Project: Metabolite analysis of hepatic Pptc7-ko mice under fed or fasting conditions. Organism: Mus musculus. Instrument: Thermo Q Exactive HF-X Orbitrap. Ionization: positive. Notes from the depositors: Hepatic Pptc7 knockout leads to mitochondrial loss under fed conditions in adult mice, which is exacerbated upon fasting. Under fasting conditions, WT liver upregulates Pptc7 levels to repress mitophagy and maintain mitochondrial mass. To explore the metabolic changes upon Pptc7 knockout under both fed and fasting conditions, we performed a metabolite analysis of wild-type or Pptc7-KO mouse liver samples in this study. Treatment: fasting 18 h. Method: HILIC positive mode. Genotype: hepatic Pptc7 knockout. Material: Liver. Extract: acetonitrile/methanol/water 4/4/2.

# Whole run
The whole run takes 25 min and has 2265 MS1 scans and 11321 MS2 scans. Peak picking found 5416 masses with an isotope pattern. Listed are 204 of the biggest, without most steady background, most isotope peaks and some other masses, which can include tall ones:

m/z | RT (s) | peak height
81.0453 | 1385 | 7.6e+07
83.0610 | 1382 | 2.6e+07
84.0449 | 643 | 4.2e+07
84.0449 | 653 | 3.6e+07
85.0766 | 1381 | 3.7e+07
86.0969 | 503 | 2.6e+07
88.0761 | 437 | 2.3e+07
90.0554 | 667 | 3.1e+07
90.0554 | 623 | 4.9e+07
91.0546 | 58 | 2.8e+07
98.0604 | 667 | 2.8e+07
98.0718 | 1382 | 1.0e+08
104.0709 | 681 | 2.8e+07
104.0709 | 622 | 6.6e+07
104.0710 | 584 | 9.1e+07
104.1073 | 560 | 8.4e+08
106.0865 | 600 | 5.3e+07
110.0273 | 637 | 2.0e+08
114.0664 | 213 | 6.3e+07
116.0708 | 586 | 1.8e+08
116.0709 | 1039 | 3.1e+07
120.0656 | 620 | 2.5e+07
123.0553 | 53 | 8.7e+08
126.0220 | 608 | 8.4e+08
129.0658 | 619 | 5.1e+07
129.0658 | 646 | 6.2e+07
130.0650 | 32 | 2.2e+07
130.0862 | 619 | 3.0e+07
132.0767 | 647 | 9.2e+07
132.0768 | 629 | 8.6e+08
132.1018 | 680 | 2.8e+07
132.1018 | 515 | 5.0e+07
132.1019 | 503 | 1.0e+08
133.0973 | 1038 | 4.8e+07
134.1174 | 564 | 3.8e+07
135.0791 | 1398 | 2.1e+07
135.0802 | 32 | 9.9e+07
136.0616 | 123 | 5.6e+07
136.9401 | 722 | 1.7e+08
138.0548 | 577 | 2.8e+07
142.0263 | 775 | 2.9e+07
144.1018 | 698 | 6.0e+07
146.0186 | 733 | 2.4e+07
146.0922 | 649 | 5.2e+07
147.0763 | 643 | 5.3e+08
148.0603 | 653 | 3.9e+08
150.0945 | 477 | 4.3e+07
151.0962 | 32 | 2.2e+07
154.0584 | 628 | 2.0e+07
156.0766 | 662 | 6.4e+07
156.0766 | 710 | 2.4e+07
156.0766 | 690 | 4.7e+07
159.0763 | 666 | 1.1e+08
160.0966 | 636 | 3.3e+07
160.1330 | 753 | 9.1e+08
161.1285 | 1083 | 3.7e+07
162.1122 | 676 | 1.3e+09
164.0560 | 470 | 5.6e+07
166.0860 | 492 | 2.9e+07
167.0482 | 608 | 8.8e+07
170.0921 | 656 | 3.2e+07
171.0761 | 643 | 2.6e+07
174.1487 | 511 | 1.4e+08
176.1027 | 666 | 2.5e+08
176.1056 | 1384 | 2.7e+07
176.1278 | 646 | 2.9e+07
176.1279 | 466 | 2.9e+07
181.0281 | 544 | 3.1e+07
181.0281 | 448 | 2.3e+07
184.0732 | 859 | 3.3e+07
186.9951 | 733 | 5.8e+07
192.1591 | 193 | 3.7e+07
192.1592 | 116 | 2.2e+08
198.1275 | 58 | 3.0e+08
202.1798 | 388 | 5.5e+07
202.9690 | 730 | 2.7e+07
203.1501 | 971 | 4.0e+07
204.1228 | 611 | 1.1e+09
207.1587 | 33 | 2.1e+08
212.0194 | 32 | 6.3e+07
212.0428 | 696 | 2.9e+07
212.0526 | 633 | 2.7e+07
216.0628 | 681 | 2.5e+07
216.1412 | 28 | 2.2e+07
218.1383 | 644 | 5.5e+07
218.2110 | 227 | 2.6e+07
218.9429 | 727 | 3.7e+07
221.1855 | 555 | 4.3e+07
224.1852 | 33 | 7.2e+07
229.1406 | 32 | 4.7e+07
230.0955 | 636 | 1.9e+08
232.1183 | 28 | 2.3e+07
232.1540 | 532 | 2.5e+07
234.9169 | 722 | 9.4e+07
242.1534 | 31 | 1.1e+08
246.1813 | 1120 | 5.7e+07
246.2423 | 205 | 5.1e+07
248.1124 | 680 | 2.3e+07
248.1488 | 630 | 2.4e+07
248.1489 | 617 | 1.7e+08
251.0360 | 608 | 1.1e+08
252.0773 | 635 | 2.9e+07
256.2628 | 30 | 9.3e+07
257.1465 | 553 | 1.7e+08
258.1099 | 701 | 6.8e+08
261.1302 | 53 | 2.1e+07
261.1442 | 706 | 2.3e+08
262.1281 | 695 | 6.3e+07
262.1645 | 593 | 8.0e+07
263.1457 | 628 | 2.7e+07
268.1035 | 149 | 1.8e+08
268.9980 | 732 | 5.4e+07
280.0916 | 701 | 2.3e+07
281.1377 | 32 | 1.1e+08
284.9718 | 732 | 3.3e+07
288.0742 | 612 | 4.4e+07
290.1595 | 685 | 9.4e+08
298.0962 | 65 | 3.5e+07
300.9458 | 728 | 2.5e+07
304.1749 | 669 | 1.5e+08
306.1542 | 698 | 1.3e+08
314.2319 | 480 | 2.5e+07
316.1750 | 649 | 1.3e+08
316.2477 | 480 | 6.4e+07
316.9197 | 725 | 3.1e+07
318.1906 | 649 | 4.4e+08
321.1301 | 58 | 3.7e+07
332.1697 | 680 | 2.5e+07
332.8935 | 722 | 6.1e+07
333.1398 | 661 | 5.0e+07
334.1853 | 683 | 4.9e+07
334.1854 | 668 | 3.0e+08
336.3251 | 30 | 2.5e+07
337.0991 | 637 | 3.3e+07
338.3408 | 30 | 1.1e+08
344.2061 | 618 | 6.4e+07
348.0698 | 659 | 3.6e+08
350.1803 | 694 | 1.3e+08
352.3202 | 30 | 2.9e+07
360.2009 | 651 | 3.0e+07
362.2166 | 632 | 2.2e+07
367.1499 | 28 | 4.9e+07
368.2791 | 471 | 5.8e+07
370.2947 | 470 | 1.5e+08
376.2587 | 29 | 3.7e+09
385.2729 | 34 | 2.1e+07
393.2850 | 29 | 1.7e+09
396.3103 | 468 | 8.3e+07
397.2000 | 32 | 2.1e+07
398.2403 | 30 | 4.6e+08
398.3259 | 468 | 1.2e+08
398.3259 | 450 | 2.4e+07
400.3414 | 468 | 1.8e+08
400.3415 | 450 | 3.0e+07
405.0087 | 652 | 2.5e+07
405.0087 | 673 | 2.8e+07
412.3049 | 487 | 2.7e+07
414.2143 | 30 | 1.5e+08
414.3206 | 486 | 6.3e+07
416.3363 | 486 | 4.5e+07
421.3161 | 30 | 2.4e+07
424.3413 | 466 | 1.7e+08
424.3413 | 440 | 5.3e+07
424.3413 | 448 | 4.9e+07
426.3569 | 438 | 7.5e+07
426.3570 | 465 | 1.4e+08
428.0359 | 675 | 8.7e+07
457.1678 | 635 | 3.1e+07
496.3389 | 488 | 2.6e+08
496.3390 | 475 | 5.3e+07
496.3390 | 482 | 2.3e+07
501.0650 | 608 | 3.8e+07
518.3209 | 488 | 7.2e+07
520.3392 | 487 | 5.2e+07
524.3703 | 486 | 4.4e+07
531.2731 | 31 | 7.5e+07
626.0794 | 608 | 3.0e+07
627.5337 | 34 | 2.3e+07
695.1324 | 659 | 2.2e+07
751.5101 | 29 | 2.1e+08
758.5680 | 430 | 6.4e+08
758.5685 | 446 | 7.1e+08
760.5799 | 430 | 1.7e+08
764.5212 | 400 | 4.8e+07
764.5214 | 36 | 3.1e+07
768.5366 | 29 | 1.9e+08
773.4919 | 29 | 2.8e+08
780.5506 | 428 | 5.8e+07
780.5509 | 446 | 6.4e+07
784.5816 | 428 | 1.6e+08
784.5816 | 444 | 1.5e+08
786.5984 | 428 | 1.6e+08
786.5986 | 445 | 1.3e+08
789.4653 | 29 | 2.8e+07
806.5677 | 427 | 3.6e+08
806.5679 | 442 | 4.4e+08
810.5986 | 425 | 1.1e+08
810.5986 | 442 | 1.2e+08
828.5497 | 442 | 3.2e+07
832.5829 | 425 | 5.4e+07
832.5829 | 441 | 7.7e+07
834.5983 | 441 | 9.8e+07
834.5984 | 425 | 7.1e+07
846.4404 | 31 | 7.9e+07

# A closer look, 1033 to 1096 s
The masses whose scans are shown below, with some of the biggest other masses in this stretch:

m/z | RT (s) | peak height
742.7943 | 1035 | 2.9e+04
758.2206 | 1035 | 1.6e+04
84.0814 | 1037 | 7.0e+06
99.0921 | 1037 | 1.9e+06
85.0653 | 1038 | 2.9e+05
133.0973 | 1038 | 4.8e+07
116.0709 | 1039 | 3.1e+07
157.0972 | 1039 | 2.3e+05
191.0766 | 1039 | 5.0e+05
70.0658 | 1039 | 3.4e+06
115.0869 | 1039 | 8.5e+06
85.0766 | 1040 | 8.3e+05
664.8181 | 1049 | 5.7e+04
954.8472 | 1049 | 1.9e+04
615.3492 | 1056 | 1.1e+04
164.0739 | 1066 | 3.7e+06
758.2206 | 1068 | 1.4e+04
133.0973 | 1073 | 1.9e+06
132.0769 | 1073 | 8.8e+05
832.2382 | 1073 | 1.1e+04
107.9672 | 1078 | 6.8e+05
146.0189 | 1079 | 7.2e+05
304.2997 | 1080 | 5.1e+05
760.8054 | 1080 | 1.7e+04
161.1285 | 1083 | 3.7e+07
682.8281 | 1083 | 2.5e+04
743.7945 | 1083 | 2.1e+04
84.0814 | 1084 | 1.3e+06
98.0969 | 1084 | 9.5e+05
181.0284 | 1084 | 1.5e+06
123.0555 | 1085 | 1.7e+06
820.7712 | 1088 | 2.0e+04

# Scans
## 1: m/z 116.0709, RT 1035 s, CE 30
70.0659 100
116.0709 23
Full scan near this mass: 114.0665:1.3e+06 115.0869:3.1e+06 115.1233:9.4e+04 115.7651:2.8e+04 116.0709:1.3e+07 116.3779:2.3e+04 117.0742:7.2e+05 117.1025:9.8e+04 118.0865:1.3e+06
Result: C5H9NO2, seen as [M+H]+; assigned to Proline, O=C(O)C1CCCN1.
Possible structures for C5H9NO2 [M+H]+ (probability): 92% Proline, O=C(O)C1CCCN1; 8% none of these

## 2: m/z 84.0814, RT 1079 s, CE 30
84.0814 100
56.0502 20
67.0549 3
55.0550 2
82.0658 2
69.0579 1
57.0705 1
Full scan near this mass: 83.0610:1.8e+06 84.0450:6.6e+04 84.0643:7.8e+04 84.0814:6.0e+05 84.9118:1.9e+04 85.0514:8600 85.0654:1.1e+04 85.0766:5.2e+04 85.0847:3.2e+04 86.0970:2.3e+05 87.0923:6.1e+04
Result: Precursor loses NH3 to 67.0549, C2H4 to 56.0502.

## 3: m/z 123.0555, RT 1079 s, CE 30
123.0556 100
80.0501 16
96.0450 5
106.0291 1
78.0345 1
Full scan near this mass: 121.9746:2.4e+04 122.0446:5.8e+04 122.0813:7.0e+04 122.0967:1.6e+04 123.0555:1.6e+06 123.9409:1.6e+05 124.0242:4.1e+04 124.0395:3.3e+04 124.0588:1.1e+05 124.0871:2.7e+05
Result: Fragments: 106.0291 C6H4NO+, 96.0450 C5H6NO+, 80.0501 C5H6N+. [M+H]+ of C6H6N2O; best candidate, uncertain: Nicotinamide, NC(=O)c1cccnc1. Likely class: Pyridines and derivatives.
Possible structures for C6H6N2O [M+H]+ (probability): 64% Nicotinamide, NC(=O)c1cccnc1; 36% none of these

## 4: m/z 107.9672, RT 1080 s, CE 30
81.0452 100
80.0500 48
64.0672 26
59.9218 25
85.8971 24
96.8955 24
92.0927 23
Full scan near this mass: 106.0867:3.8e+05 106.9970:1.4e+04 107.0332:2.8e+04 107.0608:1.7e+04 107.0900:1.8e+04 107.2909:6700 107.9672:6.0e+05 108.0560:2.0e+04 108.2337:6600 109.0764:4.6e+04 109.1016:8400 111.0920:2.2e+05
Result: No confident match or formula.

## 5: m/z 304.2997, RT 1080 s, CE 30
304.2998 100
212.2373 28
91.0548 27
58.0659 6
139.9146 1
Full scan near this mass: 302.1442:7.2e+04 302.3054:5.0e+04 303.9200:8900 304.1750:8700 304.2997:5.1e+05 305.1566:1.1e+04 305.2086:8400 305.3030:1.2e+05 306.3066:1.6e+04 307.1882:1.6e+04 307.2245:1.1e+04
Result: Peaks explained: 212.2373 C14H30N+, 91.0548 C7H7+, 58.0659 C3H8N+. Tentatively Benzododecinium, CCCCCCCCCCCC[N+](C)(C)Cc1ccccc1 or a related isomer (C21H38N, [M]+).

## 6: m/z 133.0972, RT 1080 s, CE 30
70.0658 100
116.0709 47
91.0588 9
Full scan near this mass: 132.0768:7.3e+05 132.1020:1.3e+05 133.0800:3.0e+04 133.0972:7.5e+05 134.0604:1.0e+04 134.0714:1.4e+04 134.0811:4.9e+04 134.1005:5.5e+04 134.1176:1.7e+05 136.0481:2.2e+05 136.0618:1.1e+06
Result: [M+H]+ of C5H12N2O2, probably Ornithine, NCCCC(N)C(=O)O. Likely class: Carboxylic acids and derivatives.
Possible structures for C5H12N2O2 [M+H]+ (probability): 83% Ornithine, NCCCC(N)C(=O)O; 17% none of these

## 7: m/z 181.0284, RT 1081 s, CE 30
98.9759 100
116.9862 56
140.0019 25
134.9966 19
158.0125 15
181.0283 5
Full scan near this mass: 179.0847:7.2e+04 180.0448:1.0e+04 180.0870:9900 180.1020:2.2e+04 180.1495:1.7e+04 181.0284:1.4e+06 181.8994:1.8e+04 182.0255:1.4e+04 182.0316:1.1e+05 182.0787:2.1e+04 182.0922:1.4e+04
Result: Likely calcium adduct ion: CaC6H9N2O2+.

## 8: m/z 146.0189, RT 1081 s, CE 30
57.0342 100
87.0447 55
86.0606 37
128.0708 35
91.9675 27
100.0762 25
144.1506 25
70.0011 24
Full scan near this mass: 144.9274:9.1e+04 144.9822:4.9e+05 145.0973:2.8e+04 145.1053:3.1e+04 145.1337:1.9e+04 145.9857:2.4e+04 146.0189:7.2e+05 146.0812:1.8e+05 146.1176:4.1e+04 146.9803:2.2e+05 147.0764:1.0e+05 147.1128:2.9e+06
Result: Unassigned.

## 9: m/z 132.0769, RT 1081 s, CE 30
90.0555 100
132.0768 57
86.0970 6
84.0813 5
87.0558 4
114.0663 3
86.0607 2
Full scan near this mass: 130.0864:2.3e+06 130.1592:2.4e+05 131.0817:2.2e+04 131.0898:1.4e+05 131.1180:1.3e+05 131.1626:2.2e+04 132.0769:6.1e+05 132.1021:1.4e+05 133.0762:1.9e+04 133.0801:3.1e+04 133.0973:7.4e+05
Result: [M+H]+ of C4H9N3O2, probably Creatine, CN(CC(=O)O)C(=N)N.
Possible structures for C4H9N3O2 [M+H]+ (probability): 88% Creatine, CN(CC(=O)O)C(=N)N; 12% none of these

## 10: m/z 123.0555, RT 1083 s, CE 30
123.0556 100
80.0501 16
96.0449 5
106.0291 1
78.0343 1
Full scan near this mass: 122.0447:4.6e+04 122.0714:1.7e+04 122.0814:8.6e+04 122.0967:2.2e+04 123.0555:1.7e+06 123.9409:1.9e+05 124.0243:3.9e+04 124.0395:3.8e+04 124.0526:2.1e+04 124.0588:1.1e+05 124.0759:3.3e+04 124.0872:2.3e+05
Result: [M+H]+ of C6H6N2O; best candidate, uncertain: Nicotinamide, NC(=O)c1cccnc1.
Possible structures for C6H6N2O [M+H]+ (probability): 65% Nicotinamide, NC(=O)c1cccnc1; 35% none of these

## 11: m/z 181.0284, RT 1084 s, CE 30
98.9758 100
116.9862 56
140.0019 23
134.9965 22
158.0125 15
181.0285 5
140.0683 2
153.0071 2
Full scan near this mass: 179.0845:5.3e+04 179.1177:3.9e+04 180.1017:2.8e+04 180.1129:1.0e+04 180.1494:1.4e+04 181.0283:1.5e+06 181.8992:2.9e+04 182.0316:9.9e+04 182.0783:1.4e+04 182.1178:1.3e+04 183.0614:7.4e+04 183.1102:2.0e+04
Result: Likely calcium adduct ion: CaC6H9N2O2+.

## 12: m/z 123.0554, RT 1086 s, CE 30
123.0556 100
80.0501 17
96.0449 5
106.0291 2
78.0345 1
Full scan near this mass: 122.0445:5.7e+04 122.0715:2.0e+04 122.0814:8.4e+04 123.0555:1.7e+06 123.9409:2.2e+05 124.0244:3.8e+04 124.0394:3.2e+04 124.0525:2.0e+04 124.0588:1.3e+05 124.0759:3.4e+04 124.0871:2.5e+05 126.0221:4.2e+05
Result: [M+H]+ of C6H6N2O; best candidate, uncertain: Nicotinamide, NC(=O)c1cccnc1.
Possible structures for C6H6N2O [M+H]+ (probability): 65% Nicotinamide, NC(=O)c1cccnc1; 35% none of these

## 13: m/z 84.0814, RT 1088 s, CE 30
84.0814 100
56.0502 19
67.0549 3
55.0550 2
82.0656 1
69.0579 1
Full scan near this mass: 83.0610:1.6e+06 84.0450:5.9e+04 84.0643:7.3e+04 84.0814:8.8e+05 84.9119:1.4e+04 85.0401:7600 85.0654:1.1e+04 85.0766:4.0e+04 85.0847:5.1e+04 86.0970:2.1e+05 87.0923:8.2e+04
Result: Precursor loses NH3 to 67.0549, C2H4 to 56.0502. Low-mass fragments fit 82.0656 C5H8N+.

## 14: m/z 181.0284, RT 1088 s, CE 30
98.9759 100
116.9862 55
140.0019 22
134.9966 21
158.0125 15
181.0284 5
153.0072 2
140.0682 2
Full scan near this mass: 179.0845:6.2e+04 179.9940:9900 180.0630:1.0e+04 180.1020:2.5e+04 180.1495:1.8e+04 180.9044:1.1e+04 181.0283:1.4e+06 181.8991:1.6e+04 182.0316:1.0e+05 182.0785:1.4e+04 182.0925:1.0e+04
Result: Likely calcium adduct ion: CaC6H9N2O2+.

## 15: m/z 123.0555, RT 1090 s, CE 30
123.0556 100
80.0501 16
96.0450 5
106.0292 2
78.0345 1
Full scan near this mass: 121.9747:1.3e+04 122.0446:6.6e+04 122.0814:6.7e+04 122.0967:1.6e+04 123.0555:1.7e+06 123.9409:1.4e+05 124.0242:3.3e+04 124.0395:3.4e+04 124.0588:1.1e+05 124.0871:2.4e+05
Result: Peaks explained: 106.0292 C6H4NO+, 96.0450 C5H6NO+, 80.0501 C5H6N+. [M+H]+ of C6H6N2O; best candidate, uncertain: Nicotinamide, NC(=O)c1cccnc1. Likely class: Pyridines and derivatives.
Possible structures for C6H6N2O [M+H]+ (probability): 65% Nicotinamide, NC(=O)c1cccnc1; 35% none of these

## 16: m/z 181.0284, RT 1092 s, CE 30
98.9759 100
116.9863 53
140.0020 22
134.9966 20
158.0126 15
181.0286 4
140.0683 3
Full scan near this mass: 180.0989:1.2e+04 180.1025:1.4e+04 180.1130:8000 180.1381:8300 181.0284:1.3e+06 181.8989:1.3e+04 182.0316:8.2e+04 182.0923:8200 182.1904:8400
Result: Likely calcium adduct ion: CaC6H9N2O2+.

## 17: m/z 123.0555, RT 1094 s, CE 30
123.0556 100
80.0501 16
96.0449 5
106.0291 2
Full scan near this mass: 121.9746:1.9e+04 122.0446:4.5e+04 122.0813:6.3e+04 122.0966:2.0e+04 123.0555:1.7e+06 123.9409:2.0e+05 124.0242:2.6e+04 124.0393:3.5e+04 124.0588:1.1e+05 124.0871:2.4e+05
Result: [M+H]+ of C6H6N2O, probably Nicotinamide, NC(=O)c1cccnc1.
Possible structures for C6H6N2O [M+H]+ (probability): 73% Nicotinamide, NC(=O)c1cccnc1; 27% none of these

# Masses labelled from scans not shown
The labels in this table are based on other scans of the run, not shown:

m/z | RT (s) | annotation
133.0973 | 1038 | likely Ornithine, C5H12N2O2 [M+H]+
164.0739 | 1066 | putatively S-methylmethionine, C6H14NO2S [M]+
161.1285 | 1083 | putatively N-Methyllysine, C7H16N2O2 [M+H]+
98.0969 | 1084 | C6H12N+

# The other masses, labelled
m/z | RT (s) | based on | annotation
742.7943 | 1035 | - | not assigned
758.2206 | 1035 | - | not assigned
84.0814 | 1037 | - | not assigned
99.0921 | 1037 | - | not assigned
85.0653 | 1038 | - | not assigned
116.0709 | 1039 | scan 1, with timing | Proline, C5H9NO2 [M+H]+, though it may just be [M+H-NH3]+ of the molecule that gives 133.0973 (likely Ornithine)
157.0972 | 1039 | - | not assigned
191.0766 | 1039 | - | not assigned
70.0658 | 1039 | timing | probably an in-source fragment of the molecule that gives 116.0709 (Proline)
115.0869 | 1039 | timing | probably [M+H-H2O]+ of the molecule that gives 133.0973 (likely Ornithine)
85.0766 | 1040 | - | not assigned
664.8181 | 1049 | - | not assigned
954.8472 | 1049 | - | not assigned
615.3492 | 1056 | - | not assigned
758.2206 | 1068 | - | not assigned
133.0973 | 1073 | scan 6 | likely Ornithine, C5H12N2O2 [M+H]+
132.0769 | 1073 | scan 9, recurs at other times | likely Creatine, C4H9N3O2 [M+H]+ (perhaps background, or a peak's tail)
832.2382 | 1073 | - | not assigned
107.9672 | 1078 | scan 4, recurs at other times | not assigned (perhaps background, or a peak's tail)
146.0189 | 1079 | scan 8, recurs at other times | not assigned (perhaps background, or a peak's tail)
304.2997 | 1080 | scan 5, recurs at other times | tentatively Benzododecinium or an isomer, C21H38N [M]+, usually a lab contaminant (perhaps background, or a peak's tail)
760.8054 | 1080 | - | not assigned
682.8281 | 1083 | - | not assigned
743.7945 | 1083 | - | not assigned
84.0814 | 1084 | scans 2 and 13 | not assigned
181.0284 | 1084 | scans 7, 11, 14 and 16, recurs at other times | probably a calcium adduct ion (perhaps background, or a peak's tail)
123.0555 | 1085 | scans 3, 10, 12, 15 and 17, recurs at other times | likely Nicotinamide, C6H6N2O [M+H]+ (perhaps background, or a peak's tail)
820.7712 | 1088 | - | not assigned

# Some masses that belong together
- At 1038 s, 2 masses probably come from one molecule, likely Ornithine (C5H12N2O2): 133.0973 [M+H]+ and 115.0869 [M+H-H2O]+.
- At 1039 s, 2 masses probably come from one molecule, Proline (C5H9NO2): 116.0709 [M+H]+ and 70.0658 fragment.